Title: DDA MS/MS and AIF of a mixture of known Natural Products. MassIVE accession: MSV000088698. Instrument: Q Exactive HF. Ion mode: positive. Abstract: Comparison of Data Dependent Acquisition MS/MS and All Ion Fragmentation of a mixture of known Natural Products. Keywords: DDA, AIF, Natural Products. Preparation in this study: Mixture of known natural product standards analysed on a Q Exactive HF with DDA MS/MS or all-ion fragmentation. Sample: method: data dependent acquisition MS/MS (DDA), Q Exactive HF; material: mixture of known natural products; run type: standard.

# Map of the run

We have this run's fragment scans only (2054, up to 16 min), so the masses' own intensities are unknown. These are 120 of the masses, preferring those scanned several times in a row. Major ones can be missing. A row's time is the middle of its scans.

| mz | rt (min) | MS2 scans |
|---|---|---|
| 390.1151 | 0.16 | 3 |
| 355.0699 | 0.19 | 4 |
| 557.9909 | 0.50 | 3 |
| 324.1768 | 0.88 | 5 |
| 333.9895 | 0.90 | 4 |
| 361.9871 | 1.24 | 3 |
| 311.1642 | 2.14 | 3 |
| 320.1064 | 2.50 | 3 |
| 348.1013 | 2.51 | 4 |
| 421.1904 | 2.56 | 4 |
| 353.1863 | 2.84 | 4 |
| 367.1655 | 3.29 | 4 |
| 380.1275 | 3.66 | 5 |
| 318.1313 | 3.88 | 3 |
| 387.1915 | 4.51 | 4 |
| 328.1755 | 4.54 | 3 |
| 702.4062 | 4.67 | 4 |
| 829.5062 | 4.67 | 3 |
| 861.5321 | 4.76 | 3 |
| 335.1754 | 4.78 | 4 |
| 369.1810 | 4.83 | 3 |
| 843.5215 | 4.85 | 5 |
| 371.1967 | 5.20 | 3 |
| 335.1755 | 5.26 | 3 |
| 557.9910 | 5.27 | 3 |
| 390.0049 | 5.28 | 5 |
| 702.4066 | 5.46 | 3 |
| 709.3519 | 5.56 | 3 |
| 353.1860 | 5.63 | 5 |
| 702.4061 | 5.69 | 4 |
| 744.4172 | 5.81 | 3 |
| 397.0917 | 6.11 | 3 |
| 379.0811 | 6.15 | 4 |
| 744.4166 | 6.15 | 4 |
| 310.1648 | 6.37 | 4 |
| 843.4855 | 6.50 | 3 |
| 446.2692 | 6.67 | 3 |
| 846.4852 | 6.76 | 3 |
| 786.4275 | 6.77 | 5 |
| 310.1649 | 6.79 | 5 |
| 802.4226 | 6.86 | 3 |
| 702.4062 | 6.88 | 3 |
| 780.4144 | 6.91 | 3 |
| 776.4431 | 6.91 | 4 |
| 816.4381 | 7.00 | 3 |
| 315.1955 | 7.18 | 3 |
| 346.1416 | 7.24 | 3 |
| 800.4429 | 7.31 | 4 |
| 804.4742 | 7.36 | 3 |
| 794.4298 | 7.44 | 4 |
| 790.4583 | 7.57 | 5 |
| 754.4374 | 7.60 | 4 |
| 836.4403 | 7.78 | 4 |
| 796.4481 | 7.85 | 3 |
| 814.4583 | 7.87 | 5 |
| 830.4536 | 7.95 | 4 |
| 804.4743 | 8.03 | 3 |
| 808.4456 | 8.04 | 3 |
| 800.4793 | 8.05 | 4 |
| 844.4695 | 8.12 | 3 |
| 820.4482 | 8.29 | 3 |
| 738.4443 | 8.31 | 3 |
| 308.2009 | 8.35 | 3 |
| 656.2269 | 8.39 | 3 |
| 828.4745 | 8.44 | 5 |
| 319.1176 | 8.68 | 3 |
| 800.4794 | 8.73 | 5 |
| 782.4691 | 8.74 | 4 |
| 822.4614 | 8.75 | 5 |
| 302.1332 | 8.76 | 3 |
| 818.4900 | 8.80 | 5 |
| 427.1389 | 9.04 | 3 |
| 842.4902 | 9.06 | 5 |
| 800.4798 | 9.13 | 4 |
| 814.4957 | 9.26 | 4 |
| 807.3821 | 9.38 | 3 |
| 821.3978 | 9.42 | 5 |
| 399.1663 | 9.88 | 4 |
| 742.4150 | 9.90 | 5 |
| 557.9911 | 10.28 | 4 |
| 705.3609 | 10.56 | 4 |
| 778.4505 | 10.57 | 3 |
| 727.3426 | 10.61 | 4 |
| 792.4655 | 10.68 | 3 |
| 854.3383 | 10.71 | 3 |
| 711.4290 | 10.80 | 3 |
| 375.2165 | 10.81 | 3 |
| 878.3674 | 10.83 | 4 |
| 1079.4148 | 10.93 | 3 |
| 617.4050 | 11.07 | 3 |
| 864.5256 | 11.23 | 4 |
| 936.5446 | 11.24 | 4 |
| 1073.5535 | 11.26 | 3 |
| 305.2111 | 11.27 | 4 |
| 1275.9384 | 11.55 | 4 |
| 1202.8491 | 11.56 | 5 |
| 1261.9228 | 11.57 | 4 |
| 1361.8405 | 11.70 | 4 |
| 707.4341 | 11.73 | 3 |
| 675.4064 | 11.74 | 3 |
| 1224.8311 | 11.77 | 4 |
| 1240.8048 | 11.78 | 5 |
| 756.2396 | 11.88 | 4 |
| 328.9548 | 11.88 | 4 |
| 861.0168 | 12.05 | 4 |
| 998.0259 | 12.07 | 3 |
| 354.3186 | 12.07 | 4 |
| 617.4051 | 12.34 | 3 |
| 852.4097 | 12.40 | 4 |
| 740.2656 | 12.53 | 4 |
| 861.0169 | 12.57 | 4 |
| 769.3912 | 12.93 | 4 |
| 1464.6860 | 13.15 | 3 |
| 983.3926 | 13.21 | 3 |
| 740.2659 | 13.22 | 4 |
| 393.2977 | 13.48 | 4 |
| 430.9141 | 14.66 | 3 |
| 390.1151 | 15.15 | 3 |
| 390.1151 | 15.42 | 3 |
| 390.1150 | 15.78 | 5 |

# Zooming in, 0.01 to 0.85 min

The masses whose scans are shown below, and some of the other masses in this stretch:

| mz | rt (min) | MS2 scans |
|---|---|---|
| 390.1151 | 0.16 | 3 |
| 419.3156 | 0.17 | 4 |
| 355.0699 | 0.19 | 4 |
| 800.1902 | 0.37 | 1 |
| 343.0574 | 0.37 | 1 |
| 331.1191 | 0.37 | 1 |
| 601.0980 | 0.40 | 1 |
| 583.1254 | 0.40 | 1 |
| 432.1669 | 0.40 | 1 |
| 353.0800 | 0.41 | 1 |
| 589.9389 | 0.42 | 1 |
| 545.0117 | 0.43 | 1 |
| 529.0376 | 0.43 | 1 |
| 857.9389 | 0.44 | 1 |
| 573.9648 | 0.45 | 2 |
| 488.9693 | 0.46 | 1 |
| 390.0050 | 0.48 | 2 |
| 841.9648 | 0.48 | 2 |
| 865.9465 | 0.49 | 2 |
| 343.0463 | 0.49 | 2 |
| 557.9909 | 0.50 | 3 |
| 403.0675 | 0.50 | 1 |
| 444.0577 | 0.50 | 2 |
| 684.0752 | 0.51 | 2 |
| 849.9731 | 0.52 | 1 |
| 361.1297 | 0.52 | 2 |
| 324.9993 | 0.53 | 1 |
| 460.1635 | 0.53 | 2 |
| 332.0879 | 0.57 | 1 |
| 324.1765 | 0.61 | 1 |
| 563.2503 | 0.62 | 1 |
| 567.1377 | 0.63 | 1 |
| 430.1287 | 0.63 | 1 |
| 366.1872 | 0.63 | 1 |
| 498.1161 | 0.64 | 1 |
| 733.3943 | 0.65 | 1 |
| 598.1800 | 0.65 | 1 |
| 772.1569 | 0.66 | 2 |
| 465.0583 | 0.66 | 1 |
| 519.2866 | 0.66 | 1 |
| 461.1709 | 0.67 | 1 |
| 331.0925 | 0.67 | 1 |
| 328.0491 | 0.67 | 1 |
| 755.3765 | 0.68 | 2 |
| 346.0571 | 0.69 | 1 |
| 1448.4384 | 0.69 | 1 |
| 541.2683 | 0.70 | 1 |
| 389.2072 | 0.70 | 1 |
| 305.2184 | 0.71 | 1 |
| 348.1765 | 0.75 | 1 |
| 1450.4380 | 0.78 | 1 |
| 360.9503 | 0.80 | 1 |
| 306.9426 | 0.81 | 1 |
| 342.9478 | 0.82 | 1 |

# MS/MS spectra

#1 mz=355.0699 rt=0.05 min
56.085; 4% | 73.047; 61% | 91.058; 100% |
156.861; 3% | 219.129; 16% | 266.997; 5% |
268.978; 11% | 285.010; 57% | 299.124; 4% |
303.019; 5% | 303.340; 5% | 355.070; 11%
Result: Reads as siloxane background ion. (p = 0.95)

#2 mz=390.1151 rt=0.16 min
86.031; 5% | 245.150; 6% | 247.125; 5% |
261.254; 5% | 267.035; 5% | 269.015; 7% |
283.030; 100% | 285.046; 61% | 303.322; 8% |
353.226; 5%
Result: Formula candidates: C15H24N3O5S2+ 0.30. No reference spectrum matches.

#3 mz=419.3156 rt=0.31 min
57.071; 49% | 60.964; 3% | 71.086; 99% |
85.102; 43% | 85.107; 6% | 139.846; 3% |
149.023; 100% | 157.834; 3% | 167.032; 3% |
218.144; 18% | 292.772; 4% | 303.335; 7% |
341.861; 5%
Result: Ion C26H43O4+, likely [M+H]+ of C26H42O4; structure open. (p = 0.97). Class: Benzene and substituted derivatives.
Peak formulas, by exact mass:
57.071 = C4H9+
71.086 = C5H11+
85.102 = C6H13+
149.023 = C8H5O3+

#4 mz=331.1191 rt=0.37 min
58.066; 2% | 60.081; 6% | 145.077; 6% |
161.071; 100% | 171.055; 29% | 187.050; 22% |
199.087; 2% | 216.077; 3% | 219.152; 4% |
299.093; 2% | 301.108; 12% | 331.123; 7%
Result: Ion C19H15N4O2+, likely [M+H]+ of C19H14N4O2; structure open. (p = 0.79).
Candidates for C19H14N4O2 [M+H]+, with the chance of each:
Oc1cccc2nc(NN=Cc3ccc(O)c4ncccc34)ccc12 (in silico), p=9%
O=C(Nc1ccc2ncccc2c1)Nc1cc2cccnc2cc1O (in silico), p=5%
other, p=86%
Peak formulas, by exact mass:
145.077 = C9H9N2+
161.071 = C9H9N2O+
171.055 = C10H7N2O+
187.050 = C10H7N2O2+
301.108 = C18H13N4O+
331.123 = C19H15N4O2+ (precursor)

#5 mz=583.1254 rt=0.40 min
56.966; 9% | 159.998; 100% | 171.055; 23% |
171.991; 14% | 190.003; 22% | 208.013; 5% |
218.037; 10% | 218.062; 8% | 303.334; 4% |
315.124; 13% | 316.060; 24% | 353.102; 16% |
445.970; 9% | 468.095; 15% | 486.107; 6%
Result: Formula candidates: C28H22F3N4O5S+ 0.22. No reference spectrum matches.

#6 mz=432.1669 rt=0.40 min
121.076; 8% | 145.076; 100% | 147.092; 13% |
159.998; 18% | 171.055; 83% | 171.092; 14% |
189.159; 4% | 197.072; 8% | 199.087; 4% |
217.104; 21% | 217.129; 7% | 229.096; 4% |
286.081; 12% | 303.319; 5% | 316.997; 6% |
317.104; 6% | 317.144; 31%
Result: Low-mass fragments fit 171.092 C11H11N2+, 147.092 C9H11N2+, 145.076 C9H9N2+, 121.076 C7H9N2+. No formula scored well. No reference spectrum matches.

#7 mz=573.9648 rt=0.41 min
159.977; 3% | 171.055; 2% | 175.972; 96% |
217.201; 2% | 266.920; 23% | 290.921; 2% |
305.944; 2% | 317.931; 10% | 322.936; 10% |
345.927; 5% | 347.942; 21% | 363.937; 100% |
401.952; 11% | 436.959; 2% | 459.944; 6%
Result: Reads as inorganic or metal-containing ion. (p = 0.80)

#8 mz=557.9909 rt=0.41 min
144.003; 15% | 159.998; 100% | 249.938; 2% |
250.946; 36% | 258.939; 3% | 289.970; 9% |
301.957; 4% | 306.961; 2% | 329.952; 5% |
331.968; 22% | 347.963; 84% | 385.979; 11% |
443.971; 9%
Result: Reads as inorganic or metal-containing ion. (p = 0.80)

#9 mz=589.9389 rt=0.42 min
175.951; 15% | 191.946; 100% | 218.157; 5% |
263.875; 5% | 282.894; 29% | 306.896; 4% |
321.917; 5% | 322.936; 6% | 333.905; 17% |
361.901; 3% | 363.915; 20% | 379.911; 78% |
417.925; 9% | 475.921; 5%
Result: Reads as inorganic or metal-containing ion. (p = 0.80)

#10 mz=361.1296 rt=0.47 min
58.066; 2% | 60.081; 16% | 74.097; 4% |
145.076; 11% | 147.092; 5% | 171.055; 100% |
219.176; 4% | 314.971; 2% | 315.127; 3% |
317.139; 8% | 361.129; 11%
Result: Tentative composition C20H17N4O3+. (p = 0.71).
Peak formulas, by exact mass:
145.076 = C9H9N2+
147.092 = C9H11N2+
171.055 = C10H7N2O+
361.129 = C20H17N4O3+ (precursor)

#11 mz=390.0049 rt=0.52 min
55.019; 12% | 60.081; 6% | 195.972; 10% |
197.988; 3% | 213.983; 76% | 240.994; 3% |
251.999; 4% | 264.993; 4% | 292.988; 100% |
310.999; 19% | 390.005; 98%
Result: Formula candidates: C11H8N3O13+ 0.65. If right, neutral C11H7N3O13, [M+H]+. If C11H8N3O13+: assigned product ions: 292.988 C7H5N2O11+, 195.972 C3H2NO9+, 55.019 C3H3O+. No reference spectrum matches.

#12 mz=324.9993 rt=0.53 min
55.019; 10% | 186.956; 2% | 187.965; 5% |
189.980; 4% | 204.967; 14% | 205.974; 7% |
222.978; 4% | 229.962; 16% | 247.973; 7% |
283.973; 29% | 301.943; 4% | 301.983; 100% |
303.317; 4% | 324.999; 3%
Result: Reads as inorganic or metal-containing ion. (p = 0.80)

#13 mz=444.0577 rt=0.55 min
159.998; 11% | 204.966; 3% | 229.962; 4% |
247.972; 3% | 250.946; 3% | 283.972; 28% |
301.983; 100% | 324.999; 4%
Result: Reads as inorganic or metal-containing ion. (p = 0.80)

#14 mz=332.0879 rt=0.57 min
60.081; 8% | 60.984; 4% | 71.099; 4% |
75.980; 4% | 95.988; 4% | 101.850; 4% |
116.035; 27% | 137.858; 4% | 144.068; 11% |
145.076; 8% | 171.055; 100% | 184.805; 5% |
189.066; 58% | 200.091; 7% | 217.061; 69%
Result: Formula candidates: C15H14N3O6+ 0.83. If right, neutral C15H13N3O6, [M+H]+. If C15H14N3O6+: assigned ions: 217.061 C11H9N2O3+, 189.066 C10H9N2O2+, 171.055 C10H7N2O+, 145.076 C9H9N2+, 116.035 C4H6NO3+. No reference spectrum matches.

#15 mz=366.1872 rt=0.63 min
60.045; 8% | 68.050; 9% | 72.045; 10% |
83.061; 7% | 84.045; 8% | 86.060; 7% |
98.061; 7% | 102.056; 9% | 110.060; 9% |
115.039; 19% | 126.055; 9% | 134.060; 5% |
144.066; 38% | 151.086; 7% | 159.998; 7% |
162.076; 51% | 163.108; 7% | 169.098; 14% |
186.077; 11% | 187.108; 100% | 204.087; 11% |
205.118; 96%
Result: Ion C14H28N3O8+, likely [M+H]+ of C14H27N3O8; structure open. (p = 0.93). Class: Organooxygen compounds.
Peak formulas, by exact mass:
60.045 = C2H6NO+
68.050 = C4H6N+
72.045 = C3H6NO+
83.061 = C4H7N2+
84.045 = C4H6NO+
86.060 = C4H8NO+
98.061 = C5H8NO+
102.056 = C4H8NO2+
110.060 = C6H8NO+
115.039 = C5H7O3+
126.055 = C6H8NO2+
134.060 = C8H8NO+
144.066 = C6H10NO3+
151.086 = C8H11N2O+
162.076 = C6H12NO4+
163.108 = C6H15N2O3+
169.098 = C8H13N2O2+
186.077 = C8H12NO4+
187.108 = C8H15N2O3+
204.087 = C8H14NO5+
205.118 = C8H17N2O4+

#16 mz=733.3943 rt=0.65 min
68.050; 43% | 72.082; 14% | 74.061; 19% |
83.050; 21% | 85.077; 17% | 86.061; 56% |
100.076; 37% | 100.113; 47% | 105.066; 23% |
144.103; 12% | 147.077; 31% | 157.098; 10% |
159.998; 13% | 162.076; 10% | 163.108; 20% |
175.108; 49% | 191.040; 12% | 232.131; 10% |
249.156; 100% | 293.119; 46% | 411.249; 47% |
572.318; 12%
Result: Low-mass fragments fit 163.108 C6H15N2O3+, 162.076 C6H12NO4+, 157.098 C7H13N2O2+, 144.103 C7H14NO2+, 105.066 C3H9N2O2+, 100.113 C6H14N+, 100.076 C5H10NO+, 86.061 C4H8NO+. No formula scored well. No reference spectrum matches.

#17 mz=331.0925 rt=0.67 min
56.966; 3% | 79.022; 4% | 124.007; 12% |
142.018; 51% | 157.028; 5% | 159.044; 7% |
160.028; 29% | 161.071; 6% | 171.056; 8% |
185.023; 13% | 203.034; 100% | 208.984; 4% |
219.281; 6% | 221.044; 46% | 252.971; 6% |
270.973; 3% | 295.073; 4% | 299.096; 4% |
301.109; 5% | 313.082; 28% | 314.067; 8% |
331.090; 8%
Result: Probably not a sample metabolite as such: calcium adduct ion, CaC10H19N4O6+. (p = 0.59)

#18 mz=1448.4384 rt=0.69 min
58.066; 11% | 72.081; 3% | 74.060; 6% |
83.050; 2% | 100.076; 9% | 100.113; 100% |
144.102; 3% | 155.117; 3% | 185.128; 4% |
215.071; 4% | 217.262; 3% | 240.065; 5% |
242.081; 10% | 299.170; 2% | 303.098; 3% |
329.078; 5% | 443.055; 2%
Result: Composition C66H76Cl2N9O24+; not identified further. (p = 0.98).
Peak formulas, by exact mass:
58.066 = C3H8N+
74.060 = C3H8NO+
100.076 = C5H10NO+
100.113 = C6H14N+

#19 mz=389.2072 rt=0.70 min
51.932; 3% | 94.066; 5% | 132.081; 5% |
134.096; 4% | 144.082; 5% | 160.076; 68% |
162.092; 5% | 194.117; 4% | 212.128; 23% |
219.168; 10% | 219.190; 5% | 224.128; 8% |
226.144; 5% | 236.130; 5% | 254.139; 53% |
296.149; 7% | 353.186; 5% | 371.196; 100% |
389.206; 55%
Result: Ion C21H29N2O5+, likely [M+H]+ of C21H28N2O5; structure open. (p = 0.98). Class: Yohimbine alkaloids.
Candidates for C21H28N2O5 [M+H]+, with the chance of each:
COC(=O)C1C(O)CCC2CN3CC(O)C4(Nc5ccccc5C4O)C3CC21 (in silico), p=13%
CCC1CN(CCC(=O)c2ccccc2N)C(=O)CC1C(=COC)C(=O)OC, p=5%
other, p=82%
Peak formulas, by exact mass:
94.066 = C6H8N+
132.081 = C9H10N+
134.096 = C9H12N+
144.082 = C10H10N+
160.076 = C10H10NO+
162.092 = C10H12NO+
194.117 = C11H16NO2+
212.128 = C11H18NO3+
224.128 = C12H18NO3+
226.144 = C12H20NO3+
254.139 = C13H20NO4+
296.149 = C15H22NO5+
353.186 = C21H25N2O3+
371.196 = C21H27N2O4+
389.206 = C21H29N2O5+ (precursor)

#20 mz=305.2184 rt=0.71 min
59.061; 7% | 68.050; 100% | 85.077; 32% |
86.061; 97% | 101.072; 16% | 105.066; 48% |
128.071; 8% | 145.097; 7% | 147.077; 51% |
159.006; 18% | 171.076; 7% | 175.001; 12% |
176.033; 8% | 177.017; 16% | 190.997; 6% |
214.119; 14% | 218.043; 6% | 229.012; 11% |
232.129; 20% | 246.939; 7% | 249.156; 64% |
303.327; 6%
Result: Ion C13H29N4O4+, likely [M+H]+ of C13H28N4O4; structure open. (p = 0.75).
Peak formulas, by exact mass:
59.061 = C2H7N2+
68.050 = C4H6N+
85.077 = C4H9N2+
86.061 = C4H8NO+
101.072 = C4H9N2O+
105.066 = C3H9N2O2+
128.071 = C6H10NO2+
145.097 = C6H13N2O2+
147.077 = C5H11N2O3+
232.129 = C9H18N3O4+
249.156 = C9H21N4O4+

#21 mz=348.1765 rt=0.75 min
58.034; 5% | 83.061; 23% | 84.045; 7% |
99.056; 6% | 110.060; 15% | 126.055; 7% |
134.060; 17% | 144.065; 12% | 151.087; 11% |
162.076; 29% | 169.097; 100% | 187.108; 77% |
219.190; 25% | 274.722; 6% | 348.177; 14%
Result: Composition C14H26N3O7+; not identified further. (p = 0.96). Class: Organooxygen compounds.
Peak formulas, by exact mass:
83.061 = C4H7N2+
84.045 = C4H6NO+
99.056 = C4H7N2O+
110.060 = C6H8NO+
126.055 = C6H8NO2+
134.060 = C8H8NO+
144.065 = C6H10NO3+
151.087 = C8H11N2O+
162.076 = C6H12NO4+
169.097 = C8H13N2O2+
187.108 = C8H15N2O3+
348.177 = C14H26N3O7+ (precursor)

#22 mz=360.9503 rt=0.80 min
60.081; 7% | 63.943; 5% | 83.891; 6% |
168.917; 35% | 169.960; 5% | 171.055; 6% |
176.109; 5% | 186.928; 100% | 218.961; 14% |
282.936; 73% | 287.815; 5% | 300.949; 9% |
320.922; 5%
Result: Reads as inorganic or metal-containing ion. (p = 0.65)

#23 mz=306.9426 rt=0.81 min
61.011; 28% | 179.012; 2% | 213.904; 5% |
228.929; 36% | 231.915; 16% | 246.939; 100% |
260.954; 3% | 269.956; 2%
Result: Reads as inorganic or metal-containing ion. (p = 0.80)

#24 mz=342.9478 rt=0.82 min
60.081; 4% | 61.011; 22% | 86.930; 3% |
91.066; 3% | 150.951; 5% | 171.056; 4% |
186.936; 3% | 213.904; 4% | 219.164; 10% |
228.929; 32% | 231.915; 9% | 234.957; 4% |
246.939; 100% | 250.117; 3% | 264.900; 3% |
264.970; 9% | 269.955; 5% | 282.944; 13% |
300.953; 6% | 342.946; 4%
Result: Reads as inorganic or metal-containing ion. (p = 0.65)

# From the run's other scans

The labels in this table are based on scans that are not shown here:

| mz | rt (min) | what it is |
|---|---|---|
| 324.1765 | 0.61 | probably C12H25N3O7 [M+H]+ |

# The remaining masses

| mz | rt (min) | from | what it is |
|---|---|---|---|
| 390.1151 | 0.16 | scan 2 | unknown |
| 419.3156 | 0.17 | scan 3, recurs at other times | probably C26H42O4 [M+H]+ (perhaps background, or a peak's tail) |
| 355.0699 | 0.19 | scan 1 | probably a siloxane background ion |
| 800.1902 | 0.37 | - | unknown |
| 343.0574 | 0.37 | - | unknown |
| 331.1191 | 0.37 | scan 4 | probably C19H14N4O2 [M+H]+ |
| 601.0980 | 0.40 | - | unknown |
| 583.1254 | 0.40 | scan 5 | unknown |
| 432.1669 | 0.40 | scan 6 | unknown |
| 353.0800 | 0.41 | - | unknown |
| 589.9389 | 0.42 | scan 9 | probably an inorganic or metal-containing ion |
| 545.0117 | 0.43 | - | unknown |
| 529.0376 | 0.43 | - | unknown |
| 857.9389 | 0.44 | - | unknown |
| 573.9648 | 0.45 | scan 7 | probably an inorganic or metal-containing ion |
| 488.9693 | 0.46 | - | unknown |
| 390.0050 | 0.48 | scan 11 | unknown |
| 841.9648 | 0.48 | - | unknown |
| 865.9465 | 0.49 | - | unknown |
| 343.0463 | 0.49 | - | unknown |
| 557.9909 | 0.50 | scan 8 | probably an inorganic or metal-containing ion |
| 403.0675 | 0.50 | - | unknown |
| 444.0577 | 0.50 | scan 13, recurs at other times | probably an inorganic or metal-containing ion (perhaps background, or a peak's tail) |
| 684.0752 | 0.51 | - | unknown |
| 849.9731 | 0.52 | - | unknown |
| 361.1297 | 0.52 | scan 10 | tentatively C20H17N4O3+ |
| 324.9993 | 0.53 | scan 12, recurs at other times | probably an inorganic or metal-containing ion (perhaps background, or a peak's tail) |
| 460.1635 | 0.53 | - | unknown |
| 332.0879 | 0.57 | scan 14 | unknown |
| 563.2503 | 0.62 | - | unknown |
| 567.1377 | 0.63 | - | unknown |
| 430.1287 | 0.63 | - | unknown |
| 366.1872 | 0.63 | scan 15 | probably C14H27N3O8 [M+H]+ |
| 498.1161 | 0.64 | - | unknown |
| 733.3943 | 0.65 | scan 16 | unknown |
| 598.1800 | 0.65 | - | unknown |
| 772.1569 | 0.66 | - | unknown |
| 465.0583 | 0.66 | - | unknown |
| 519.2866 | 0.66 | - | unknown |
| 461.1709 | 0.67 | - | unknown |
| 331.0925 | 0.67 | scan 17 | probably a calcium adduct ion |
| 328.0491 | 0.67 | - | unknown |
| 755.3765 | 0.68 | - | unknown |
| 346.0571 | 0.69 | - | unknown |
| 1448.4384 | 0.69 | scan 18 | C66H76Cl2N9O24+ |
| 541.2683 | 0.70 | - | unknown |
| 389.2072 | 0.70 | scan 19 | probably C21H28N2O5 [M+H]+ |
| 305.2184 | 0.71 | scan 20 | probably C13H28N4O4 [M+H]+ |
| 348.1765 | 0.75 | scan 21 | C14H26N3O7+ |
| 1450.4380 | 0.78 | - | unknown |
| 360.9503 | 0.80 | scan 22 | probably an inorganic or metal-containing ion |
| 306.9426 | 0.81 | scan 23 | probably an inorganic or metal-containing ion |
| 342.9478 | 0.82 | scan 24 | probably an inorganic or metal-containing ion |